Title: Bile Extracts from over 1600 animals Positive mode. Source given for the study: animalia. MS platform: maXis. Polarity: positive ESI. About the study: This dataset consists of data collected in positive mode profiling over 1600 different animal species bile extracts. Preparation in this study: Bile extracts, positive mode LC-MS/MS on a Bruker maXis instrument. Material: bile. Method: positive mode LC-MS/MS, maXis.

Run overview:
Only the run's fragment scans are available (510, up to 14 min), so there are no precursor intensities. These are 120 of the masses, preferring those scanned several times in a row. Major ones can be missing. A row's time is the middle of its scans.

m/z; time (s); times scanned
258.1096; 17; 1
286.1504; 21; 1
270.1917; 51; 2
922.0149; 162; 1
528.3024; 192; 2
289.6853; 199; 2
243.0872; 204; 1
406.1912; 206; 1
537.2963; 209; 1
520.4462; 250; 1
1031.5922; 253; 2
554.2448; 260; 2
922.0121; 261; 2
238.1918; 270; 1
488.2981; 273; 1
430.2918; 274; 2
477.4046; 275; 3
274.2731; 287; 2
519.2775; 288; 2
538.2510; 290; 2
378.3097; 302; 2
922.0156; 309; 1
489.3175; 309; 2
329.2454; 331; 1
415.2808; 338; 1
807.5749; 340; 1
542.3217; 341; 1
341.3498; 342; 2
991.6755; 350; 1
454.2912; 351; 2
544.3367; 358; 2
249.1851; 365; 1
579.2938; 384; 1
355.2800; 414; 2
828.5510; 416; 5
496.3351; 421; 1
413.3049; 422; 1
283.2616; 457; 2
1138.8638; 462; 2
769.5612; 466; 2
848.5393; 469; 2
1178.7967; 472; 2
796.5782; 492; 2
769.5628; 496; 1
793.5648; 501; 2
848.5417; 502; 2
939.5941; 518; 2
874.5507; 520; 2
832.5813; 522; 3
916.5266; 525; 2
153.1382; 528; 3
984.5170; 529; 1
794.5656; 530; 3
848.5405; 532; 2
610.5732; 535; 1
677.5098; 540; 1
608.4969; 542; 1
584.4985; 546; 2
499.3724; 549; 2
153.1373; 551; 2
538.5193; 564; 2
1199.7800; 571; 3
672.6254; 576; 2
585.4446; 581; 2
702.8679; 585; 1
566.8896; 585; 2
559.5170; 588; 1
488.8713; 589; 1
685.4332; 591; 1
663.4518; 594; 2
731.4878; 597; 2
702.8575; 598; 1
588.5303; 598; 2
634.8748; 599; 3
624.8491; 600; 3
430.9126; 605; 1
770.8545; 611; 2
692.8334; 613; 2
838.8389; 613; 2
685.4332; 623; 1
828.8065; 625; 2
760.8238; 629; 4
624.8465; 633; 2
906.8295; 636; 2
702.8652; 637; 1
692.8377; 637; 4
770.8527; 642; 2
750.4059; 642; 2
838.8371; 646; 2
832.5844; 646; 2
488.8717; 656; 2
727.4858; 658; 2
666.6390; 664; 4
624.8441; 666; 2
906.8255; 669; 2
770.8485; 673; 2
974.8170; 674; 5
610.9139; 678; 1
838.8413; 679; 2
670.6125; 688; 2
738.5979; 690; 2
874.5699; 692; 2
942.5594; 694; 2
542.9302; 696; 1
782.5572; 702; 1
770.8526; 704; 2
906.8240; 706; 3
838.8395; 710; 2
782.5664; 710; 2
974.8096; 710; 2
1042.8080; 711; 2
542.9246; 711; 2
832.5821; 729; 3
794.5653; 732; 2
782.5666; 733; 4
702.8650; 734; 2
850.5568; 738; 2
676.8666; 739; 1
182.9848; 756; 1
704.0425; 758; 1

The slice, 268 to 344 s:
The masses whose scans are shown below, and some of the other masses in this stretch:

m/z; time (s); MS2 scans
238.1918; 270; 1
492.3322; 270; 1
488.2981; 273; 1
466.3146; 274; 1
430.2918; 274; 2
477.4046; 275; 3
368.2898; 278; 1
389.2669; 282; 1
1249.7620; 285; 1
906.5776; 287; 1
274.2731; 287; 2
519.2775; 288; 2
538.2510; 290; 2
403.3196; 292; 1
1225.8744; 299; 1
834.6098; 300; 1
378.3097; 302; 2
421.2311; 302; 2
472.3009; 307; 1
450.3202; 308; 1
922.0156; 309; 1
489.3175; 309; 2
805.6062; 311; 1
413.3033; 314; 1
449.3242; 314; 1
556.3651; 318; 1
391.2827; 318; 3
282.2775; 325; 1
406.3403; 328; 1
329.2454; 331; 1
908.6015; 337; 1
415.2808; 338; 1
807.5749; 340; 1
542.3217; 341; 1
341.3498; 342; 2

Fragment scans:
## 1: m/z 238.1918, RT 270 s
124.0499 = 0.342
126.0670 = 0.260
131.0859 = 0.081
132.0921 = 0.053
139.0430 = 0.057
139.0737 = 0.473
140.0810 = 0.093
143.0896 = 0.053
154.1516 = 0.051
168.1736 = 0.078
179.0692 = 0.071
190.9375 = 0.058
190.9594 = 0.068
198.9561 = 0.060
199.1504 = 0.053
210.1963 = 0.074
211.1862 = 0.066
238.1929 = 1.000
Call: Losses from the precursor: CO to 210.1963. Fragments with one fitting formula: 168.1736 C11H22N+. Tentative formulas, best first: C13H24N3O+, score 0.19. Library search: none.

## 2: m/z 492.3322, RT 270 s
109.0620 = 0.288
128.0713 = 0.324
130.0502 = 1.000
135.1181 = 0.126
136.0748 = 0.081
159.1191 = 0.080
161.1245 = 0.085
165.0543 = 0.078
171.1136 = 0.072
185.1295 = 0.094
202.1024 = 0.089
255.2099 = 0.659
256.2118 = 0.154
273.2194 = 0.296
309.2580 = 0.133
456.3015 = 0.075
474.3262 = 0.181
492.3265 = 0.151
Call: Best ion formula, uncertain: C28H46NO6+.
Peak assignments: 128.0713 C6H10NO2+; 130.0502 C5H8NO3+; 135.1181 C10H15+; 136.0748 C8H10NO+; 165.0543 C9H9O3+; 255.2099 C19H27+; 273.2194 C19H29O+; 309.2580 C23H33+; 492.3265 precursor

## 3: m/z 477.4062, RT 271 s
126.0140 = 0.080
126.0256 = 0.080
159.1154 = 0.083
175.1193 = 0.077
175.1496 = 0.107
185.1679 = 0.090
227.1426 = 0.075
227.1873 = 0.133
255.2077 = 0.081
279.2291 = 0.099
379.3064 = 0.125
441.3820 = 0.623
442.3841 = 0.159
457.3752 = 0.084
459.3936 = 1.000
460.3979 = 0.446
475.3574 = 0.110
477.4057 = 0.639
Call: Best ion formula, uncertain: C29H53N2O3+. A better scan would help confirm this.
Peak assignments: 159.1154 C12H15+; 227.1426 C16H19O+; 279.2291 C18H31O2+; 441.3820 C29H49N2O+; 459.3936 C29H51N2O2+; 477.4057 precursor

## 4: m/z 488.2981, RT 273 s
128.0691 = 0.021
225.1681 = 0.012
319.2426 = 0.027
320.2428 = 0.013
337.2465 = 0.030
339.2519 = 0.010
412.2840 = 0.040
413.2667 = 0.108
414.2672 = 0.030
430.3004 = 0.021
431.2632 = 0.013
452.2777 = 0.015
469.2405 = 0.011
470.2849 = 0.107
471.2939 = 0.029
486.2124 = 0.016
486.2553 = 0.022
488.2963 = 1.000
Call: [M+Na]+ of C26H43NO6; best candidate, uncertain: glycocholic acid, CC(CCC(=O)NCC(=O)O)C1CCC2C3C(O)CC4CC(O)CCC4(C)C3CC(O)C12C.
Peak assignments: 319.2426 C24H31+; 320.2428 C16H34NO5+; 337.2465 C22H34NaO+; 470.2849 C26H41NNaO5+; 488.2963 precursor
Candidates for C26H43NO6 [M+Na]+, with the chance of each: glycocholic acid, CC(CCC(=O)NCC(=O)O)C1CCC2C3C(O)CC4CC(O)CCC4(C)C3CC(O)C12C 0.60; CC(CCC(=O)NCC(=O)O)C1CCC2C3(O)CCC4CC(O)CCC4(C)C3CC(O)C12C 0.04; something else 0.36

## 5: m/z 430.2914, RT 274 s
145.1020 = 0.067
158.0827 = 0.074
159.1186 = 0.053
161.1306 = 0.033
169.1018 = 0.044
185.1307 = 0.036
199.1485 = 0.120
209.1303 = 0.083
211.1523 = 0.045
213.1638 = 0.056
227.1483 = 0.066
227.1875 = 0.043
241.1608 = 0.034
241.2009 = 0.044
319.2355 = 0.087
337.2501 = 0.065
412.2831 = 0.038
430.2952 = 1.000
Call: Best ion formula, uncertain: C26H40NO4+.
Peak assignments: 145.1020 C11H13+; 161.1306 C12H17+; 169.1018 C13H13+; 185.1307 C14H17+; 199.1485 C15H19+; 209.1303 C16H17+; 213.1638 C16H21+; 337.2501 C24H33O+; 412.2831 C26H38NO3+; 430.2952 precursor

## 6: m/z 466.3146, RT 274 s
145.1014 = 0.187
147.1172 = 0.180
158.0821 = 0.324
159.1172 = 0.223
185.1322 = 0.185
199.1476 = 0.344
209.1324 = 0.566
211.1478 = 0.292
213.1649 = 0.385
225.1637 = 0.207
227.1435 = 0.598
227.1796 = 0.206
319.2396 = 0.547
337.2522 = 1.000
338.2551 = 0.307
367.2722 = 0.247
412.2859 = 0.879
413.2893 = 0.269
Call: Appears at about the same time as scan 4, and together they fit one molecule, C26H43NO6, as [M+Na]+ there and [M+H]+ here. [M+H]+, C26H43NO6, C1(C(C)CCC(=O)NCC(=O)O)CCC2C3C(O)CC4CC(O)CCC4(C)C3CC(O)C12C, glycocholic acid [level 2].
Peak assignments: 145.1014 C11H13+; 147.1172 C11H15+; 158.0821 C7H12NO3+ from *C(C)CCC(=O)NCC(=O)O; 159.1172 C12H15+; 185.1322 C14H17+; 199.1476 C15H19+; 209.1324 C16H17+; 211.1478 C16H19+; 213.1649 C16H21+; 225.1637 C17H21+; 227.1435 C16H19O+; 227.1796 C17H23+; 319.2396 C24H31+; 337.2522 C24H33O+; 412.2859 C26H38NO3+

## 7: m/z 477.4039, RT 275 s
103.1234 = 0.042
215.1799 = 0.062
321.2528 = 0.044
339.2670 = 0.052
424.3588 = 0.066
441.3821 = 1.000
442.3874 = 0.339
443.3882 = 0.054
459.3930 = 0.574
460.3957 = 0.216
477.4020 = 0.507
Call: Likely formula C29H52N2O3 ([M+H]+, ion C29H53N2O3+).
Peak assignments: 103.1234 C5H15N2+; 215.1799 C16H23+; 321.2528 C19H33N2O2+; 424.3588 C29H46NO+; 441.3821 C29H49N2O+; 459.3930 C29H51N2O2+; 477.4020 precursor
Candidates for C29H52N2O3 [M+H]+, with the chance of each: CC(CCC(=O)NCCCCCN)C1CCC2C3CCC4CC(O)CCC4(C)C3CC(O)C12C (in silico) 0.11; something else 0.89

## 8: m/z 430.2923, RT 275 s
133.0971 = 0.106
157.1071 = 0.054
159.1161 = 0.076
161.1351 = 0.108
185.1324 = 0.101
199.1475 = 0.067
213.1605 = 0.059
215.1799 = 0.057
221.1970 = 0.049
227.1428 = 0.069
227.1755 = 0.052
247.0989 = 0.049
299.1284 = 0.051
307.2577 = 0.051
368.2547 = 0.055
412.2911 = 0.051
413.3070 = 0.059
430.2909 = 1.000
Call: Elutes with scan 6, and together they fit one molecule, C26H43NO6, as [M+H]+ there and [M+H-2H2O]+ here. So this ion is probably C26H40NO4+.

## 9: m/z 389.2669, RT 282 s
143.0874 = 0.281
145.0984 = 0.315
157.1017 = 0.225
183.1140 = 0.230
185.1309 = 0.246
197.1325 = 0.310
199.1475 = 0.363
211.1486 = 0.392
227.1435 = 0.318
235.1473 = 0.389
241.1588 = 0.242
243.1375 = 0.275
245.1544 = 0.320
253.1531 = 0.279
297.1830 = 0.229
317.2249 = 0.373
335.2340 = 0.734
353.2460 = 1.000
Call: Ion formula C24H37O4+; adduct and structure open.
Peak assignments: 157.1017 C12H13+; 185.1309 C14H17+; 197.1325 C15H17+; 199.1475 C15H19+; 211.1486 C16H19+; 227.1435 C16H19O+; 241.1588 C17H21O+; 243.1375 C16H19O2+; 245.1544 C16H21O2+; 317.2249 C24H29+; 335.2340 C24H31O+; 353.2460 C24H33O2+

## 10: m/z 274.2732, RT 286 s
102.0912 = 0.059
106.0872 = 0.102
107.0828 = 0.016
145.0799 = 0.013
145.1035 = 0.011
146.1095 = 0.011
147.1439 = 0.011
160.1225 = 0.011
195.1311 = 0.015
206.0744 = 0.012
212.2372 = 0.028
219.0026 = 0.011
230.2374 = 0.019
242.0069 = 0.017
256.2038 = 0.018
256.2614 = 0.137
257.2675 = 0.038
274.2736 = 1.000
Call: Ion formula C16H36NO2+; adduct and structure open. A better scan would help confirm this.
Peak assignments: 102.0912 C5H12NO+; 106.0872 C4H12NO2+; 212.2372 C14H30N+; 256.2614 C16H34NO+; 274.2736 precursor

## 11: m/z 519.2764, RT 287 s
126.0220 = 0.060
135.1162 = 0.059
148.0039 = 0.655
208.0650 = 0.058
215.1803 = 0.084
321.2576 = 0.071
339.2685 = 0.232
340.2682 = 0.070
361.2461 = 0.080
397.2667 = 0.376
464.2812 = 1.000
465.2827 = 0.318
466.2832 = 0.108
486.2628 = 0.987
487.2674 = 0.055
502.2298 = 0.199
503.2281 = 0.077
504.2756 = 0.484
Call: Best ion formula, uncertain: C27H44NaO6S+. This ion alone may not settle the call. Some main peaks are unassigned, so the spectrum may be mixed.

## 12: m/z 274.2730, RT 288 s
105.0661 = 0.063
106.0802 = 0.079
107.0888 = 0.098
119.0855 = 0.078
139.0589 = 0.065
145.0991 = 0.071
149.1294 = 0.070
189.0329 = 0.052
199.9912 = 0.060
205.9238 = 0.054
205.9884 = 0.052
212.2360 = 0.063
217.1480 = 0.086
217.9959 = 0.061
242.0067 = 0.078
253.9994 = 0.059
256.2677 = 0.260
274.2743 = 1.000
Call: Ion formula C16H36NO2+; adduct and structure open. A better scan would help confirm this.

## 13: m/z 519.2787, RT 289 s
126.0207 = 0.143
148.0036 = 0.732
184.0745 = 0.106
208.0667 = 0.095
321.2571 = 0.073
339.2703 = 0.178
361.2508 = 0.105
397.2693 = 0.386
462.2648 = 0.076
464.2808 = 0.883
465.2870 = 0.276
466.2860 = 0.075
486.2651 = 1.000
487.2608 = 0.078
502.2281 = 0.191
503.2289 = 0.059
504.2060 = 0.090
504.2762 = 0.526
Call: Best ion formula, uncertain: C27H44NaO6S+. This ion alone may not settle the call. Some main peaks are unassigned, so the spectrum may be mixed.

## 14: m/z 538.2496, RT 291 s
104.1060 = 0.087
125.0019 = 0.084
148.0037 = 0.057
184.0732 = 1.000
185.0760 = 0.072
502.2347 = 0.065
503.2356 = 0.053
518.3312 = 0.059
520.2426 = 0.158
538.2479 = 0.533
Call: Losses from the precursor: H2O to 520.2426. Fragments with one fitting formula: 104.1060 C5H14NO+. Tentative formulas, best first: C26H42ClNNaO7+, score 0.21. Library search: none.

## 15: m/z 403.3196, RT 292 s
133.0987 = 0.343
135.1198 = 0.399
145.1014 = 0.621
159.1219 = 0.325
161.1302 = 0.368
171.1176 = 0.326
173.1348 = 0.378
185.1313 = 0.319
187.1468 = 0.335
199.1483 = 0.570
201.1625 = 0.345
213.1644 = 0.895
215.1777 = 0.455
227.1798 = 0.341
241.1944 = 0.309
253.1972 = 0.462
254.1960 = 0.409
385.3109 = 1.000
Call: Ion formula C26H43O3+; adduct and structure open.
Peak assignments: 145.1014 C11H13+; 161.1302 C12H17+; 171.1176 C13H15+; 185.1313 C14H17+; 187.1468 C14H19+; 199.1483 C15H19+; 201.1625 C15H21+; 213.1644 C16H21+; 215.1777 C16H23+; 227.1798 C17H23+; 241.1944 C18H25+; 385.3109 C26H41O2+

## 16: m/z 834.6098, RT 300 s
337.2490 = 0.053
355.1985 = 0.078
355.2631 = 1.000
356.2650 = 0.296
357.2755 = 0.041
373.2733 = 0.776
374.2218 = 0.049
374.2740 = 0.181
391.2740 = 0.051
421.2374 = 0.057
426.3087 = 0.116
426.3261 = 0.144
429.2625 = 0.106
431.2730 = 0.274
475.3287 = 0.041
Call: Ion formula C48H84NO10+; adduct and structure open.
Peak assignments: 337.2490 C24H33O+; 355.2631 C24H35O2+; 357.2755 C24H37O2+; 373.2733 C24H37O3+; 426.3087 C20H44NO8+; 429.2625 C26H37O5+; 431.2730 C33H35+

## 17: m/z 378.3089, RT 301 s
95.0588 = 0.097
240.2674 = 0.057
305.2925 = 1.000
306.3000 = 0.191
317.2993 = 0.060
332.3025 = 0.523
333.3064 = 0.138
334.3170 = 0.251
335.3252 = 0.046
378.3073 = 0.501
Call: Likely formula C22H39N3O2 ([M+H]+, ion C22H40N3O2+). Class: Carboxylic acids and derivatives.
Peak assignments: 95.0588 C5H7N2+; 240.2674 C16H34N+; 305.2925 C20H37N2+; 332.3025 C21H38N3+; 334.3170 C21H40N3+; 378.3073 precursor
Candidates for C22H39N3O2 [M+H]+, with the chance of each: CCCCCCCCCCCCCCCC1NC(C(=O)O)Cc2[nH]cnc21 (in silico) 0.19; something else 0.81

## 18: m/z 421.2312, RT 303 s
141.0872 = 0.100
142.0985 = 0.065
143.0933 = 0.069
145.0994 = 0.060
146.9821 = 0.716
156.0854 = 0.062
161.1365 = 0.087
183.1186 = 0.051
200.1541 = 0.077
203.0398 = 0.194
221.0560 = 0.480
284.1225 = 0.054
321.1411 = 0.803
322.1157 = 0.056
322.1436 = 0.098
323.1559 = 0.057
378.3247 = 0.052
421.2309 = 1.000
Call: Likely formula C18H39O7P ([M+Na]+, ion C18H39NaO7P+).
Peak assignments: 141.0872 C6H14NaO2+; 321.1411 C12H27NaO6P+; 323.1559 C12H29NaO6P+; 421.2309 precursor
Candidates for C18H39O7P [M+Na]+, with the chance of each: Tri(butoxyethyl)phosphate, CCCCOCCOP(=O)(OCCOCCCC)OCCOCCCC 0.16; something else 0.84

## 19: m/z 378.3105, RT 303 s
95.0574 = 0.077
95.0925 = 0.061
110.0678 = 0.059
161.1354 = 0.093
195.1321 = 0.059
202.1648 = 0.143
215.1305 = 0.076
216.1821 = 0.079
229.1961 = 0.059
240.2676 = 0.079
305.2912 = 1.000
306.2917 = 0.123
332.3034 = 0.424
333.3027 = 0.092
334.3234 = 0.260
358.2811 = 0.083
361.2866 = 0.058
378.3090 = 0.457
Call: Likely formula C22H39N3O2 ([M+H]+, ion C22H40N3O2+). A better scan would help confirm this.
Peak assignments: 229.1961 C17H25+; 240.2676 C16H34N+; 305.2912 C20H37N2+; 332.3034 C21H38N3+; 334.3234 C21H40N3+; 361.2866 C22H37N2O2+; 378.3090 precursor
Candidates for C22H39N3O2 [M+H]+, with the chance of each: CCCCCCCCCCCCCCCC1NC(C(=O)O)Cc2[nH]cnc21 (in silico) 0.17; something else 0.83

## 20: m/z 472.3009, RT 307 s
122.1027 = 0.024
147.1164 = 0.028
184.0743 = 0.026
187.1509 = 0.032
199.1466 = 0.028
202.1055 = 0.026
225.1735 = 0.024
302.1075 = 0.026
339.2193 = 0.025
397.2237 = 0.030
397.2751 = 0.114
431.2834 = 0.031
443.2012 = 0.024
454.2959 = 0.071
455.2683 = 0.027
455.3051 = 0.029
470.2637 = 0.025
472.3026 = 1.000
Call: Tentatively glycodeoxycholic acid, CC(CCC(=O)NCC(=O)O)C1CCC2C3CCC4CC(O)CCC4(C)C3CC(O)C12C or a related isomer (C26H43NO5, [M+Na]+).

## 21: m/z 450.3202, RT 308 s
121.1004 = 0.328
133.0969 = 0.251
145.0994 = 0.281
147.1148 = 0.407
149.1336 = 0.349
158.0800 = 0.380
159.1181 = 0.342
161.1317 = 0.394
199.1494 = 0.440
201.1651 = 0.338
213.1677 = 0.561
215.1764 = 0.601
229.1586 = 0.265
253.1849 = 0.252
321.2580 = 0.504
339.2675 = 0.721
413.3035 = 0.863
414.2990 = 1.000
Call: Comes out with scan 20, and the two masses fit one molecule, C26H43NO5, as [M+Na]+ there and [M+H]+ here. glycodeoxycholic acid, CC(CCC(=O)NCC(=O)O)C1CCC2C3CCC4CC(O)CCC4(C)C3CC(O)C12C or a close isomer (C26H43NO5, [M+H]+).
Peak assignments: 121.1004 C9H13+; 145.0994 C11H13+; 147.1148 C11H15+; 149.1336 C11H17+; 158.0800 C7H12NO3+; 159.1181 C12H15+; 161.1317 C12H17+; 199.1494 C15H19+; 201.1651 C15H21+; 229.1586 C16H21O+; 321.2580 C24H33+; 339.2675 C24H35O+; 414.2990 C26H40NO3+
Candidates for C26H43NO5 [M+H]+, with the chance of each: glycodeoxycholic acid, CC(CCC(=O)NCC(=O)O)C1CCC2C3CCC4CC(O)CCC4(C)C3CC(O)C12C 0.32; Glycoursodeoxycholic acid, CC(CCC(=O)NCC(=O)O)C1CCC2C3C(O)CC4CC(O)CCC4(C)C3CCC12C 0.11; Glycohyodeoxycholic acid, CC(CCC(=O)NCC(=O)O)C1CCC2C3CC(O)C4CC(O)CCC4(C)C3CCC12C 0.05; something else 0.52

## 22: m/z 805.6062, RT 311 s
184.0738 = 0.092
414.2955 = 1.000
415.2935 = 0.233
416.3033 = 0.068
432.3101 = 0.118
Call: Best ion formula, uncertain: C48H82N2NaO6+.

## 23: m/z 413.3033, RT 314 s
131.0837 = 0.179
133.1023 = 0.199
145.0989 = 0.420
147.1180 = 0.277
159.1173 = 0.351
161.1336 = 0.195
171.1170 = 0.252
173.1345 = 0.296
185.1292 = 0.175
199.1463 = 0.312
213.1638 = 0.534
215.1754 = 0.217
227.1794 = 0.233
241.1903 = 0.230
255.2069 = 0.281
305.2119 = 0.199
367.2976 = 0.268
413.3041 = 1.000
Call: Likely formula C27H44O5 ([M+H-2H2O]+, ion C27H41O3+).
Peak assignments: 131.0837 C10H11+; 133.1023 C10H13+; 147.1180 C11H15+; 159.1173 C12H15+; 161.1336 C12H17+; 171.1170 C13H15+; 199.1463 C15H19+; 213.1638 C16H21+; 227.1794 C17H23+; 305.2119 C19H29O3+; 367.2976 C26H39O+; 413.3041 precursor

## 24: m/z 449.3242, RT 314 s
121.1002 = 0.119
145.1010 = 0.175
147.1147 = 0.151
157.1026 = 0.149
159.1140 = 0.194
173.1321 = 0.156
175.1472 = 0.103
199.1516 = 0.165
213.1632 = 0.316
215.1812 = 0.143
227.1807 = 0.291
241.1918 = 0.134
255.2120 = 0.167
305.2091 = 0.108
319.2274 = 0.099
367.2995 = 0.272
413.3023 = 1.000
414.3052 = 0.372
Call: Elutes with scan 23, and together they fit one molecule, C27H44O5, as [M+H-2H2O]+ there and [M+H]+ here. Without that clue: [M+H-H2O]+ of C27H46O6; probably CC(CCCC(CO)C(=O)O)C1CCC2C3C(O)CC4CC(O)CCC4(C)C3CC(O)C12C or a near isomer.
Peak assignments: 121.1002 C9H13+; 145.1010 C11H13+; 147.1147 C11H15+; 173.1321 C13H17+; 175.1472 C13H19+; 213.1632 C16H21+; 215.1812 C16H23+; 227.1807 C17H23+; 241.1918 C18H25+; 255.2120 C19H27+; 305.2091 C19H29O3+; 319.2274 C20H31O3+; 367.2995 C26H39O+; 413.3023 C27H41O3+

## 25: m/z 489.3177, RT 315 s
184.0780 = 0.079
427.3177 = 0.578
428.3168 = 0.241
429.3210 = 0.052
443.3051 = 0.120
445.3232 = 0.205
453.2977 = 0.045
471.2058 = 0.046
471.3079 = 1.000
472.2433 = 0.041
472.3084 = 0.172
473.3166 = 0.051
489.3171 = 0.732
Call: Likely formula C27H46O6 ([M+Na]+, ion C27H46NaO6+).
Peak assignments: 427.3177 C26H44NaO3+; 445.3232 C26H46NaO4+; 471.3079 C27H44NaO5+; 489.3171 precursor
Candidates for C27H46O6 [M+Na]+, with the chance of each: CC(CCC(O)C(C)C(=O)O)C1CCC2C3C(O)CC4CC(O)CCC4(C)C3CC(O)C12C 0.07; CC(CCCC(C)(O)C(=O)O)C1CCC2C3C(O)CC4CC(O)CCC4(C)C3CC(O)C12C 0.05; something else 0.88

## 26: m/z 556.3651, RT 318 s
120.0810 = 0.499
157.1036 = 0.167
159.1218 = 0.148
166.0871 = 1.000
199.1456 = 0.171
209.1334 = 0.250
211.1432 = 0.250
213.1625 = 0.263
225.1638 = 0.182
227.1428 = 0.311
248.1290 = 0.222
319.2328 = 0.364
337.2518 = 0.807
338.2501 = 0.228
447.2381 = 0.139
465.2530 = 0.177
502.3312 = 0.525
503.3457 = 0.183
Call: C33H49NO6, [M+H]+: Phe-CA or an isomer (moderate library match). CC(CCC(=O)NC(Cc1ccccc1)C(=O)O)C1CCC2C3C(O)CC4CC(O)CCC4(C)C3CC(O)C12C.
Peak assignments: 120.0810 C8H10N+; 166.0871 C9H12NO2+; 199.1456 C15H19+; 209.1334 C16H17+; 213.1625 C16H21+; 225.1638 C17H21+; 227.1428 C16H19O+; 248.1290 C14H18NO3+; 337.2518 C24H33O+; 502.3312 C33H44NO3+

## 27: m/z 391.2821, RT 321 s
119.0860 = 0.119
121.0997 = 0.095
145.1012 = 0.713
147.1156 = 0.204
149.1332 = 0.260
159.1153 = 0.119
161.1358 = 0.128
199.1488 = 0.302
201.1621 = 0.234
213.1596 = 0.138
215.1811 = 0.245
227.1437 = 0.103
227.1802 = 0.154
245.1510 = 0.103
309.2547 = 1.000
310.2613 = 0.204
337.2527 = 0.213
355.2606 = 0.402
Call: Neutral formula C24H38O4 ([M+H]+); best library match 12-Ketolithocholic acid, SMILES CC(CCC(=O)O)C1CCC2C3CCC4CC(O)CCC4(C)C3CC(=O)C12C.
Peak assignments: 119.0860 C9H11+; 121.0997 C9H13+; 145.1012 C11H13+; 147.1156 C11H15+; 149.1332 C11H17+; 159.1153 C12H15+; 199.1488 C15H19+; 201.1621 C15H21+; 215.1811 C16H23+; 227.1802 C17H23+; 245.1510 C16H21O2+; 309.2547 C23H33+; 337.2527 C24H33O+; 355.2606 C24H35O2+

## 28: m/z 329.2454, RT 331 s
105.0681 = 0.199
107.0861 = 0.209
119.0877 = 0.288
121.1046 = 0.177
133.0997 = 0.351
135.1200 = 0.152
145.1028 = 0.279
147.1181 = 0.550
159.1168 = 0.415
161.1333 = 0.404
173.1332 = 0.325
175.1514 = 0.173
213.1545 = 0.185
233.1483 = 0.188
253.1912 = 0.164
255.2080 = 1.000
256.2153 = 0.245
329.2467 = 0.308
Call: Ion formula C22H33O2+; adduct and structure open.
Peak assignments: 105.0681 C8H9+; 107.0861 C8H11+; 133.0997 C10H13+; 147.1181 C11H15+; 159.1168 C12H15+; 161.1333 C12H17+; 173.1332 C13H17+; 255.2080 C19H27+; 329.2467 precursor

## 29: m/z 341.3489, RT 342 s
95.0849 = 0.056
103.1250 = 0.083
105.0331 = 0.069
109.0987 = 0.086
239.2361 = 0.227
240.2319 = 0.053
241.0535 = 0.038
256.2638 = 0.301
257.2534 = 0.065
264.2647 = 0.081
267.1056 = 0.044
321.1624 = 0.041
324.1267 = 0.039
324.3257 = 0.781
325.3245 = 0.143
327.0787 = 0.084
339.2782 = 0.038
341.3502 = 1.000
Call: Likely formula C21H44N2O ([M+H]+, ion C21H45N2O+). A better scan would help confirm this.
Peak assignments: 95.0849 C7H11+; 239.2361 C16H31O+; 240.2319 C15H30NO+; 256.2638 C16H34NO+; 324.3257 C21H42NO+; 341.3502 precursor
Candidates for C21H44N2O [M+H]+, with the chance of each: N-(3-aminopropyl)octadecanamide, CCCCCCCCCCCCCCCCCC(=O)NCCCN 0.10; something else 0.90

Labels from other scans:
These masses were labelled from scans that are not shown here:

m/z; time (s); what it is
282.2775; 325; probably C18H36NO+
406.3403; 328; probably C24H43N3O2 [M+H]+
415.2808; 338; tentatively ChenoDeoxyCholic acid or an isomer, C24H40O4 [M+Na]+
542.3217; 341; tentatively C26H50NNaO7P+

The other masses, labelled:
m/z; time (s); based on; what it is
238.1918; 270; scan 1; not assigned
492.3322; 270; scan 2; tentatively C28H46NO6+
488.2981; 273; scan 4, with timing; probably [M+Na]+ of the molecule that gives 466.3146 (putatively glycocholic acid)
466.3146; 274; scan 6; putatively glycocholic acid, C26H43NO6 [M+H]+
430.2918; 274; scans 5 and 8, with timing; probably [M+H-2H2O]+ of the molecule that gives 466.3146 (putatively glycocholic acid)
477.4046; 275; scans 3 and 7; probably C29H52N2O3 [M+H]+
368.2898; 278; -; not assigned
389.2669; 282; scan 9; C24H37O4+
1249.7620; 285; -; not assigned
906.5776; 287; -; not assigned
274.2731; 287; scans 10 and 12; probably C16H36NO2+
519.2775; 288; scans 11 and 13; tentatively C27H44NaO6S+ (the spectrum may be mixed)
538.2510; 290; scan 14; not assigned
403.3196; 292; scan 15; C26H43O3+
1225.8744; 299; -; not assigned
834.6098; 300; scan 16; C48H84NO10+
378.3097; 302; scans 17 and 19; probably C22H39N3O2 [M+H]+
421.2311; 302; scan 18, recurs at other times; probably C18H39O7P [M+Na]+ (perhaps background, or a peak's tail)
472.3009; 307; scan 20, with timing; probably [M+Na]+ of the molecule that gives 450.3202 (glycodeoxycholic acid or an isomer)
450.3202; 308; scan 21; glycodeoxycholic acid or an isomer, C26H43NO5 [M+H]+
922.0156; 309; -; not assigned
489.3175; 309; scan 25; probably C27H46O6 [M+Na]+
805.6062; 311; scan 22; tentatively C48H82N2NaO6+
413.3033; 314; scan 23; probably C27H44O5 [M+H-2H2O]+
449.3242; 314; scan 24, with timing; likely CC(CCCC(CO)C(=O)O)C1CCC2C3C(O)CC4CC(O)CCC4(C)C3CC(O)C12C or an isomer, C27H46O6 [M+H-H2O]+, though it may just be [M+H]+ of the molecule that gives 413.3033 (C27H44O5)
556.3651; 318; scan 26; tentatively Phe-CA or an isomer, C33H49NO6 [M+H]+
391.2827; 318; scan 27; putatively 12-Ketolithocholic acid, C24H38O4 [M+H]+
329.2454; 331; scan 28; C22H33O2+
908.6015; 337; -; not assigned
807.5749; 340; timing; probably [2M+Na]+ of the molecule that gives 415.2808 (tentatively ChenoDeoxyCholic acid or an isomer)
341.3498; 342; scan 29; probably C21H44N2O [M+H]+

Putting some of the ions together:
- At 274 s, 3 masses probably come from one molecule, putatively glycocholic acid (C26H43NO6): 466.3146 [M+H]+, 488.2981 [M+Na]+ and 430.2918 [M+H-2H2O]+.
- At 308 s, 2 masses probably come from one molecule, glycodeoxycholic acid or an isomer (C26H43NO5): 450.3202 [M+H]+ and 472.3009 [M+Na]+.
- At 338 s, 2 masses probably come from one molecule, tentatively ChenoDeoxyCholic acid or an isomer (C24H40O4): 415.2808 [M+Na]+ and 807.5749 [2M+Na]+.